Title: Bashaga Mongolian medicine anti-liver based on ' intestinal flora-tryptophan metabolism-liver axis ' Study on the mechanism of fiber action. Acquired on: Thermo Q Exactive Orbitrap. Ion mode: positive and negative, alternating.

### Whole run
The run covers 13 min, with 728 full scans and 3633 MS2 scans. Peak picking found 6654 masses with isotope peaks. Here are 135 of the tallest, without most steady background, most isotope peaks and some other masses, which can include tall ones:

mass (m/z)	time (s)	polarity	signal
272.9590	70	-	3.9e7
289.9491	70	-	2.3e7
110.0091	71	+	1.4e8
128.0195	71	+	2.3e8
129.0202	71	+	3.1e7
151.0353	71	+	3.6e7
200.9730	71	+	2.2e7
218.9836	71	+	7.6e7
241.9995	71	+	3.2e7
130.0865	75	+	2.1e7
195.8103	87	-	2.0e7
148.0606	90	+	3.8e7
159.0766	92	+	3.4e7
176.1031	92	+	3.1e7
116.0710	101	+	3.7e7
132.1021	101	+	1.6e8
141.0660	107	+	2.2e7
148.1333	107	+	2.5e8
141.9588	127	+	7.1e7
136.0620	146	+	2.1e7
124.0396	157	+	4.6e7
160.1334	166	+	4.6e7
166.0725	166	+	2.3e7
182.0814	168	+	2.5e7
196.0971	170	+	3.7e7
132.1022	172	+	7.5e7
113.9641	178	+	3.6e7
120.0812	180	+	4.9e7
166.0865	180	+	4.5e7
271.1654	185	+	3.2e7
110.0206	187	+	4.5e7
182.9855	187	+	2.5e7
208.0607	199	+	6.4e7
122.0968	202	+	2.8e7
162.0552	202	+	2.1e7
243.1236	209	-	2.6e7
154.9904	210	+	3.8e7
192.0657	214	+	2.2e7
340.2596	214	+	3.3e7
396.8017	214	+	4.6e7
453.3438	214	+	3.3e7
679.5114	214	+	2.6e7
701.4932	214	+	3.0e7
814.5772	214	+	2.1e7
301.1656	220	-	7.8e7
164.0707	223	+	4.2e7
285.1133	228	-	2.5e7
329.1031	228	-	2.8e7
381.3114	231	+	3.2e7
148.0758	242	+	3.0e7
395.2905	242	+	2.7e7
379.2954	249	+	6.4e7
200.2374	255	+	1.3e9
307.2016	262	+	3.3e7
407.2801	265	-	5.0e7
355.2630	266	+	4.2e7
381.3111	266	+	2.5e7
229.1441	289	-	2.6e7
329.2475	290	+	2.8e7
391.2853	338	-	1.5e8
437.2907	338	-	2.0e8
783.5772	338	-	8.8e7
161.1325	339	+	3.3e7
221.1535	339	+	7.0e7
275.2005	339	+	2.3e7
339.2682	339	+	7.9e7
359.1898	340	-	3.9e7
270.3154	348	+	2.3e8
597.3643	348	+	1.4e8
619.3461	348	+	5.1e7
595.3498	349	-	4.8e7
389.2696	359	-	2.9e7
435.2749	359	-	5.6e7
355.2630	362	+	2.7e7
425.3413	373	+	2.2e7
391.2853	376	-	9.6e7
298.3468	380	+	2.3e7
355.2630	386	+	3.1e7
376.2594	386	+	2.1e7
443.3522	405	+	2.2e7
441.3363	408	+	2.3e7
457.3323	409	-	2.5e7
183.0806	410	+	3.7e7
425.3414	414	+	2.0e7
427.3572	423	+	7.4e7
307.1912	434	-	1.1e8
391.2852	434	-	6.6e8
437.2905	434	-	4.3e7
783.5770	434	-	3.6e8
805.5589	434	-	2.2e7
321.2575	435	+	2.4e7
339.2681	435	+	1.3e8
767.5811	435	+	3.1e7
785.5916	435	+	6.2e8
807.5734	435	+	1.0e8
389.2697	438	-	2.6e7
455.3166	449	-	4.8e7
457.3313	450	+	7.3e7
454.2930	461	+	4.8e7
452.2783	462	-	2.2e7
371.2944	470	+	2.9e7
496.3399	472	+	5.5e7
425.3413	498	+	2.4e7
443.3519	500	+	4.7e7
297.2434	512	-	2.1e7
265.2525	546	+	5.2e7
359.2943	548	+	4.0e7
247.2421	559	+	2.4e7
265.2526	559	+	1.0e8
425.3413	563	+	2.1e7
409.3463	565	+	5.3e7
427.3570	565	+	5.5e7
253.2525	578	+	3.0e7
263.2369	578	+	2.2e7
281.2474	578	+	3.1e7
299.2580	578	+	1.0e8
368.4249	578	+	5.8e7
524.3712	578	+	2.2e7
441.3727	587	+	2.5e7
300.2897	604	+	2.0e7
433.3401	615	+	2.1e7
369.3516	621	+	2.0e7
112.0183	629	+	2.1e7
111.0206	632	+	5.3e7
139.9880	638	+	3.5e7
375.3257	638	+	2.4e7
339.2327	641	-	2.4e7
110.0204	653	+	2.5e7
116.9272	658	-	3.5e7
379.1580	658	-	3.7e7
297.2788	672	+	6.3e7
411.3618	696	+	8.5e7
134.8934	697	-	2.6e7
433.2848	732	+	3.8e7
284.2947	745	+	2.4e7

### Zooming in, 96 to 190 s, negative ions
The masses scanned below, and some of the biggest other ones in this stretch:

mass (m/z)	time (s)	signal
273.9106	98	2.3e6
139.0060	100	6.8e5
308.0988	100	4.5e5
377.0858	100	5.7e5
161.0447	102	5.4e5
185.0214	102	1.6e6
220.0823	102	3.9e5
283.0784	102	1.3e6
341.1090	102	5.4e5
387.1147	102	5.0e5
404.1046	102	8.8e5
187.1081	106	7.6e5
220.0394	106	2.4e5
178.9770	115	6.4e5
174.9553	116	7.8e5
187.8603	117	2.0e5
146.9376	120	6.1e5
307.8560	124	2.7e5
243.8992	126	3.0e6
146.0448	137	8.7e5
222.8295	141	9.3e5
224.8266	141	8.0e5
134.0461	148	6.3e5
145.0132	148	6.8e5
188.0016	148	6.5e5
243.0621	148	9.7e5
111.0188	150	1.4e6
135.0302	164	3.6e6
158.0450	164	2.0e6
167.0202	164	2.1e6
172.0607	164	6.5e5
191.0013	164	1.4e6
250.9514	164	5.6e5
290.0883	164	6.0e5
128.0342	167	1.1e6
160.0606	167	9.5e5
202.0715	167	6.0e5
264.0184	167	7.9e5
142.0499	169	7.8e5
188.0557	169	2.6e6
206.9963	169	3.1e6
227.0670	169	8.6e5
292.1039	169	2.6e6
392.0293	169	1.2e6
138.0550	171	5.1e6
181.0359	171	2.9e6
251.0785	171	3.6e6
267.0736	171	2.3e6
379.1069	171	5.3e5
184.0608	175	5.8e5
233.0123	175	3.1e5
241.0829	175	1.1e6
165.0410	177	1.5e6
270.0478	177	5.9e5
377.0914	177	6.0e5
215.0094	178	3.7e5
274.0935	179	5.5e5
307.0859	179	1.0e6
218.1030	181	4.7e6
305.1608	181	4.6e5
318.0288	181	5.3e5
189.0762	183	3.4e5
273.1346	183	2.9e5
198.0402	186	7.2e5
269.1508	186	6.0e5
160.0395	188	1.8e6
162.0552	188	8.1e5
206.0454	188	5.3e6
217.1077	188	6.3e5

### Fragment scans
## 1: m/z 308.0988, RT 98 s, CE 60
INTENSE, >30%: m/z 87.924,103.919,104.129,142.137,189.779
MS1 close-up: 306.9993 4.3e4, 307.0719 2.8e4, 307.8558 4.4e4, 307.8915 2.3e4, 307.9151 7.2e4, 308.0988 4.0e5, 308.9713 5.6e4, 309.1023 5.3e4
Ion formula probably C11H18NO9-. Some main peaks are unassigned, so the spectrum may be mixed.

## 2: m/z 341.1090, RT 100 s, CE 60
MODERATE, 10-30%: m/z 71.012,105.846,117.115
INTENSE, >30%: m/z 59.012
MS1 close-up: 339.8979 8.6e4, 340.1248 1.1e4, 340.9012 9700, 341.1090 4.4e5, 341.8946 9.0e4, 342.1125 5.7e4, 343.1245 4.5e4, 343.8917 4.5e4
Likely formula C12H22O11 ([M-H]-, ion C12H21O11-). Some main peaks are unassigned, so the spectrum may be mixed.

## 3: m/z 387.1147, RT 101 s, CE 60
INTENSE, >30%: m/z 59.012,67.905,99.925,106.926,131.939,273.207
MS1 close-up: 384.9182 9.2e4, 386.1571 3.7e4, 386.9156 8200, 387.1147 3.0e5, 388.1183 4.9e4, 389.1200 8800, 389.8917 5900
Elutes with scan 2, and together they fit one molecule, C12H22O11, as [M-H]- there and [M+HCOO]- here. So this ion is probably C13H23O13-.

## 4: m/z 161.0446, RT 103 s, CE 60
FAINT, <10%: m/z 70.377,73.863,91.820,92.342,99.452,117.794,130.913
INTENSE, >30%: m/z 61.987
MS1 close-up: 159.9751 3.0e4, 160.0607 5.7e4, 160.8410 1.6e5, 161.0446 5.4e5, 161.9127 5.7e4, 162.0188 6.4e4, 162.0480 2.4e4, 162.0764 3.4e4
Likely inorganic or metal-containing ion. This scan alone may not settle the call.

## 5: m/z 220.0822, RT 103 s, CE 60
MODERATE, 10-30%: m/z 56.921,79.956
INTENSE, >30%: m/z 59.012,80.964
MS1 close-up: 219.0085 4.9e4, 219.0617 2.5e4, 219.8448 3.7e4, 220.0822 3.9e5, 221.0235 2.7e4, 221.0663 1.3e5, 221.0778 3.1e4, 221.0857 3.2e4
Ion formula probably C8H14NO6-.

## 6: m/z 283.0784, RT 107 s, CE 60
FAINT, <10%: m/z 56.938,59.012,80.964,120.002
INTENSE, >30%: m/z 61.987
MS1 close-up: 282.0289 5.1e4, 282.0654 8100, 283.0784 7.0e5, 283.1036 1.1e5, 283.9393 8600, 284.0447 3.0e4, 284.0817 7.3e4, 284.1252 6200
Likely inorganic or metal-containing ion. This scan alone may not settle the call.

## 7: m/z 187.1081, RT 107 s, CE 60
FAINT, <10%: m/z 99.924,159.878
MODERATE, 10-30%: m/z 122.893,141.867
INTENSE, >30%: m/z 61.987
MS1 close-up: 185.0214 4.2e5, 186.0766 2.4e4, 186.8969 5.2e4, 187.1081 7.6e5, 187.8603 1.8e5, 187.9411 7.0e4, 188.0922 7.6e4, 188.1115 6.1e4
Likely inorganic or metal-containing ion.

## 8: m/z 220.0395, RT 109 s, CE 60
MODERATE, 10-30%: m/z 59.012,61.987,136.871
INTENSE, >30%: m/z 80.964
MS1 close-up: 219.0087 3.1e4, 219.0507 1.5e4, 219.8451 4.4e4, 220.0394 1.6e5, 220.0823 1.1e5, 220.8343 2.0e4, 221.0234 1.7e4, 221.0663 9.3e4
Likely inorganic or metal-containing ion. The spectrum may be mixed.

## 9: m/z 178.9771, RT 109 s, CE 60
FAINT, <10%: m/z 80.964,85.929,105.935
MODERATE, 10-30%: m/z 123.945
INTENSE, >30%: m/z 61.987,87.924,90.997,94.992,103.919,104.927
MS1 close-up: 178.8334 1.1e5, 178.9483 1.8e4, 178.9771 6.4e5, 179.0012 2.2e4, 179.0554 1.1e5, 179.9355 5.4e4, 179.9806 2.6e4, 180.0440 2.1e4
Likely inorganic or metal-containing ion.

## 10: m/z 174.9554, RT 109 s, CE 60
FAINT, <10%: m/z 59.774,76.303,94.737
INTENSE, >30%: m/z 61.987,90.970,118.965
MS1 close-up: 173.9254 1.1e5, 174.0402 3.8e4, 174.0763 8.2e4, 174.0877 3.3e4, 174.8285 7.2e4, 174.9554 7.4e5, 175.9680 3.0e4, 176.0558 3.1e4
Likely inorganic or metal-containing ion.

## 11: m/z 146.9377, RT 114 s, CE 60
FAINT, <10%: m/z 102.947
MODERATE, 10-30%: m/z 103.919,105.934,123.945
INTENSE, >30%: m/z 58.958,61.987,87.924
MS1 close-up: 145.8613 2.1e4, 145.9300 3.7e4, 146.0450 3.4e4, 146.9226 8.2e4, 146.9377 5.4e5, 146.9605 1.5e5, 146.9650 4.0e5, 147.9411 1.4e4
Likely inorganic or metal-containing ion. The spectrum may be mixed.

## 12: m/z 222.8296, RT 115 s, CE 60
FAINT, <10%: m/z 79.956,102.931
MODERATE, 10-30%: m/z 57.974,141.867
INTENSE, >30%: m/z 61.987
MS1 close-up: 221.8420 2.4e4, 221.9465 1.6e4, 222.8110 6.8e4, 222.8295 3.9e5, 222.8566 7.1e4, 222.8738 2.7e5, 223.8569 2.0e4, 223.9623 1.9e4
Likely inorganic or metal-containing ion. This scan alone may not settle the call. The spectrum may be mixed.

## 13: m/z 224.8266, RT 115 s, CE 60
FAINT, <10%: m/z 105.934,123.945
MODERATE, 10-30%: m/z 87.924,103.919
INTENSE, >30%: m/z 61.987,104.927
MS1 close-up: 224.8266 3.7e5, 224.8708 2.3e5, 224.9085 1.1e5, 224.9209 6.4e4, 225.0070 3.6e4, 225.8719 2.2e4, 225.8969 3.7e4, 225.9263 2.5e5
Likely inorganic or metal-containing ion. The spectrum may be mixed.

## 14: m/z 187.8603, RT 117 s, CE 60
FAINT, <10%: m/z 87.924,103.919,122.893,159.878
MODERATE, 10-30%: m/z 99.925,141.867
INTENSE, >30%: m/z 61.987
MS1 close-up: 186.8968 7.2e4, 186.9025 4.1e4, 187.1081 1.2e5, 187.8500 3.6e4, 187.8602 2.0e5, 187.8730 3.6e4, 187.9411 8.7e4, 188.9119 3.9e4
Likely inorganic or metal-containing ion. The spectrum may be mixed.

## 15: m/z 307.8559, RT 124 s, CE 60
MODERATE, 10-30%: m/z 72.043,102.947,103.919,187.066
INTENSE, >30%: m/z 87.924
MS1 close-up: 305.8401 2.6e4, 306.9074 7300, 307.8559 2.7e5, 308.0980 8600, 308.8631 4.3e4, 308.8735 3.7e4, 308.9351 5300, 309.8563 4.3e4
Likely inorganic or metal-containing ion.

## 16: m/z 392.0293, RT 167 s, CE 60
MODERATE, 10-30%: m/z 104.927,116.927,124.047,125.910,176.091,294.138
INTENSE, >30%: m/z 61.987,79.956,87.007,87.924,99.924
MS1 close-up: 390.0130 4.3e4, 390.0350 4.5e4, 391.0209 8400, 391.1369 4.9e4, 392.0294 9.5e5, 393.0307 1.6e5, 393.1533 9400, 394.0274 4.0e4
Likely inorganic or metal-containing ion.

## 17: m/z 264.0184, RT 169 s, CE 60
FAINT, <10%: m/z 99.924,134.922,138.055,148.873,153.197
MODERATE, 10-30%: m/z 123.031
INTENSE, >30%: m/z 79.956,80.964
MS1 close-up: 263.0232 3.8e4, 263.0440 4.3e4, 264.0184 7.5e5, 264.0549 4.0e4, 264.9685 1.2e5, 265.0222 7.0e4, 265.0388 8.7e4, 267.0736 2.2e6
Likely inorganic or metal-containing ion.

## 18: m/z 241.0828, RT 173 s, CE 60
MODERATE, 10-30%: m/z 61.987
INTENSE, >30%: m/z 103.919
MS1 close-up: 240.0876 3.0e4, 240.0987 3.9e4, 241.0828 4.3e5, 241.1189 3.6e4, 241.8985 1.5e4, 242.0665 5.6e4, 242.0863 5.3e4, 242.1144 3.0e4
Likely inorganic or metal-containing ion.

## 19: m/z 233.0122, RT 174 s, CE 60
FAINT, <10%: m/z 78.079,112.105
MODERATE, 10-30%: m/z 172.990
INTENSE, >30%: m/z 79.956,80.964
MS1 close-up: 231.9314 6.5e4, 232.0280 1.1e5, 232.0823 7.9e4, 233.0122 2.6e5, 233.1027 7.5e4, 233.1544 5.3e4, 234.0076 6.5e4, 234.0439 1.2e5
Likely inorganic or metal-containing ion.

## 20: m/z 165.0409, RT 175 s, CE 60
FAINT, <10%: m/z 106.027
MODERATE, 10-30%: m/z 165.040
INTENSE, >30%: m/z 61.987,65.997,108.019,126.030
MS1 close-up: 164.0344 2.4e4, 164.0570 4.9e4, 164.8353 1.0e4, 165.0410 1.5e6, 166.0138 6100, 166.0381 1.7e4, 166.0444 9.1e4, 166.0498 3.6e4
The ion is C6H5N4O2-.

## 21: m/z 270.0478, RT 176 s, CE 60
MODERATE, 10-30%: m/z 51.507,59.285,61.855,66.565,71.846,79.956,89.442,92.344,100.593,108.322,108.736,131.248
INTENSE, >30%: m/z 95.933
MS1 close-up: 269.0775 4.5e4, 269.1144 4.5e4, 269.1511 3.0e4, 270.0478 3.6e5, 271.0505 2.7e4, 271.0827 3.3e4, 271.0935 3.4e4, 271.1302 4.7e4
Likely inorganic or metal-containing ion.

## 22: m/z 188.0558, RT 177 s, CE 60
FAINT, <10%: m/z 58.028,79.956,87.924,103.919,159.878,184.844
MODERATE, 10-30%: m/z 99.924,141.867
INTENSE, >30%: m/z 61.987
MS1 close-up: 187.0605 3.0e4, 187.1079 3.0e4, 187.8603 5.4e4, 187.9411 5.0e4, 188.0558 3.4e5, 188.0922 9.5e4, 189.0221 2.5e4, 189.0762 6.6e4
Ion formula probably C7H10NO5-. This scan alone may not settle the call.

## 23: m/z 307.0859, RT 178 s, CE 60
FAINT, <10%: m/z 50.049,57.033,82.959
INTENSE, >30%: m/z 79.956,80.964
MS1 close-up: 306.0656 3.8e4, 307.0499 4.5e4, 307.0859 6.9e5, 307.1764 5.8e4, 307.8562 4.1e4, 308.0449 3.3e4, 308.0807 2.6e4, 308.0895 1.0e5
The ion is C12H19O7S-. This scan alone may not settle the call.

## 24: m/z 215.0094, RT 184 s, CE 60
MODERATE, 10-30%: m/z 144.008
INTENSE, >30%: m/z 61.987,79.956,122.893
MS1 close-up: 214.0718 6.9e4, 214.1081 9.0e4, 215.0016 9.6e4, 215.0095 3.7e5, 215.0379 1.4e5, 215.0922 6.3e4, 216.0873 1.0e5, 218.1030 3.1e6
Likely inorganic or metal-containing ion. The spectrum may be mixed.

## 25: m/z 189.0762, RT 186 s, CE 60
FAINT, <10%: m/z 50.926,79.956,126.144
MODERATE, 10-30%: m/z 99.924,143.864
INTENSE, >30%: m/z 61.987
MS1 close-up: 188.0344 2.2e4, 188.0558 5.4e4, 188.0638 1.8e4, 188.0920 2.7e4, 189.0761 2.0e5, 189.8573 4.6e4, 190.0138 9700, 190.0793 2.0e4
Likely inorganic or metal-containing ion.

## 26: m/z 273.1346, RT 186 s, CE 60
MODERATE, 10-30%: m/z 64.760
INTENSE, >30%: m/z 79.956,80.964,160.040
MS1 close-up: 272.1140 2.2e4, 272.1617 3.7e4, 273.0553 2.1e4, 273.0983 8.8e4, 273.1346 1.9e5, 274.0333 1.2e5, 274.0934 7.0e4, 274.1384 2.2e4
Ion formula probably C13H21O6-. Some main peaks are unassigned, so the spectrum may be mixed.

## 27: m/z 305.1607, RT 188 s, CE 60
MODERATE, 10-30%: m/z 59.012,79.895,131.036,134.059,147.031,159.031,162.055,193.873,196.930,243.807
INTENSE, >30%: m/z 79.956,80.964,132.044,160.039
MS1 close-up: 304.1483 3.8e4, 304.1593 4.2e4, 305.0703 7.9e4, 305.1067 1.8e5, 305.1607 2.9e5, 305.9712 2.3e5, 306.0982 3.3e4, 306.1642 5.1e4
The ion is C14H25O7-. Another ion of the same compound would help confirm this. Some main peaks are unassigned, so the spectrum may be mixed. The spectrum may be mixed.

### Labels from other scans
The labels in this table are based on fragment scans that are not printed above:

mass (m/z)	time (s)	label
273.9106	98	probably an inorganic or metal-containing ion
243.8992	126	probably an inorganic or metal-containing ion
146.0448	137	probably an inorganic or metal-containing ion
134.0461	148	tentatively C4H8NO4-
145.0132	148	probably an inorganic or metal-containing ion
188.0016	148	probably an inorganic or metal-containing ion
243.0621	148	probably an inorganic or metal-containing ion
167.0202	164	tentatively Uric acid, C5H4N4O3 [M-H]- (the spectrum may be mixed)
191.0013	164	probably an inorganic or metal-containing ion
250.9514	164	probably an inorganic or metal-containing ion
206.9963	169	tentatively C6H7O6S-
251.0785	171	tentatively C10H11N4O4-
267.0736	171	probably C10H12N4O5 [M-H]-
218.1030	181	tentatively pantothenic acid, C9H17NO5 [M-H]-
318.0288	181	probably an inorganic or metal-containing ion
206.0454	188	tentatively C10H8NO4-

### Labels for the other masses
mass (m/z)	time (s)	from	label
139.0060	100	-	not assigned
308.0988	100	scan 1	tentatively C11H18NO9- (the spectrum may be mixed)
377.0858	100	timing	probably [M+Cl]- of the molecule that gives 341.1090 (C12H22O11)
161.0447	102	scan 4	probably an inorganic or metal-containing ion
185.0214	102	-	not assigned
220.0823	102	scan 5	tentatively C8H14NO6-
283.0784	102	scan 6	probably an inorganic or metal-containing ion
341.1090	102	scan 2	probably C12H22O11 [M-H]- (the spectrum may be mixed)
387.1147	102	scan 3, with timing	probably [M+HCOO]- of the molecule that gives 341.1090 (C12H22O11)
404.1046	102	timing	probably [M+NO3]- of the molecule that gives 341.1090 (C12H22O11)
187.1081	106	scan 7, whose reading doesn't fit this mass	not assigned
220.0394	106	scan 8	probably an inorganic or metal-containing ion
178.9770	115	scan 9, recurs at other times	probably an inorganic or metal-containing ion (perhaps background, or a peak's tail)
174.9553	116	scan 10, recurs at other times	probably an inorganic or metal-containing ion (perhaps background, or a peak's tail)
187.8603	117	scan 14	probably an inorganic or metal-containing ion
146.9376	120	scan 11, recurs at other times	probably an inorganic or metal-containing ion (perhaps background, or a peak's tail)
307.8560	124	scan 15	probably an inorganic or metal-containing ion
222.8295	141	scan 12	probably an inorganic or metal-containing ion
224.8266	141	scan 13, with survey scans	probably an isotope peak of 222.8295
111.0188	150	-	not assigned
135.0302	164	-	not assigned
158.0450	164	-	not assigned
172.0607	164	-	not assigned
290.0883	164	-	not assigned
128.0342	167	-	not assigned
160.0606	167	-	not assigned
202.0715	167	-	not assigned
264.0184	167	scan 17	probably an inorganic or metal-containing ion
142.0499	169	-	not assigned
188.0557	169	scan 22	tentatively C7H10NO5-
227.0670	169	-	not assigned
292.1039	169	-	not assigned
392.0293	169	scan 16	probably an inorganic or metal-containing ion
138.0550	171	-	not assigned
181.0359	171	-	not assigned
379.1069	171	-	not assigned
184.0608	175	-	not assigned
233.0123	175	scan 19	probably an inorganic or metal-containing ion
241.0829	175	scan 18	probably an inorganic or metal-containing ion
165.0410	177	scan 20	probably C6H5N4O2-
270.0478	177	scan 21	probably an inorganic or metal-containing ion
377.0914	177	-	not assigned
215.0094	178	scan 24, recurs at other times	probably an inorganic or metal-containing ion (perhaps background, or a peak's tail)
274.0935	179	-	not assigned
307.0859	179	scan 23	probably C12H19O7S-
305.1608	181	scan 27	probably C14H25O7- (the spectrum may be mixed)
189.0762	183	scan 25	probably an inorganic or metal-containing ion
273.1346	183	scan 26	tentatively C13H21O6- (the spectrum may be mixed)
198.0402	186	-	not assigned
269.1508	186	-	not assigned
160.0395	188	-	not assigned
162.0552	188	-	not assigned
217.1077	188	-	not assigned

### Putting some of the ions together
- At 102 s, 4 masses probably come from one molecule, C12H22O11: 341.1090 [M-H]-, 387.1147 [M+HCOO]-, 377.0858 [M+Cl]- and 404.1046 [M+NO3]-.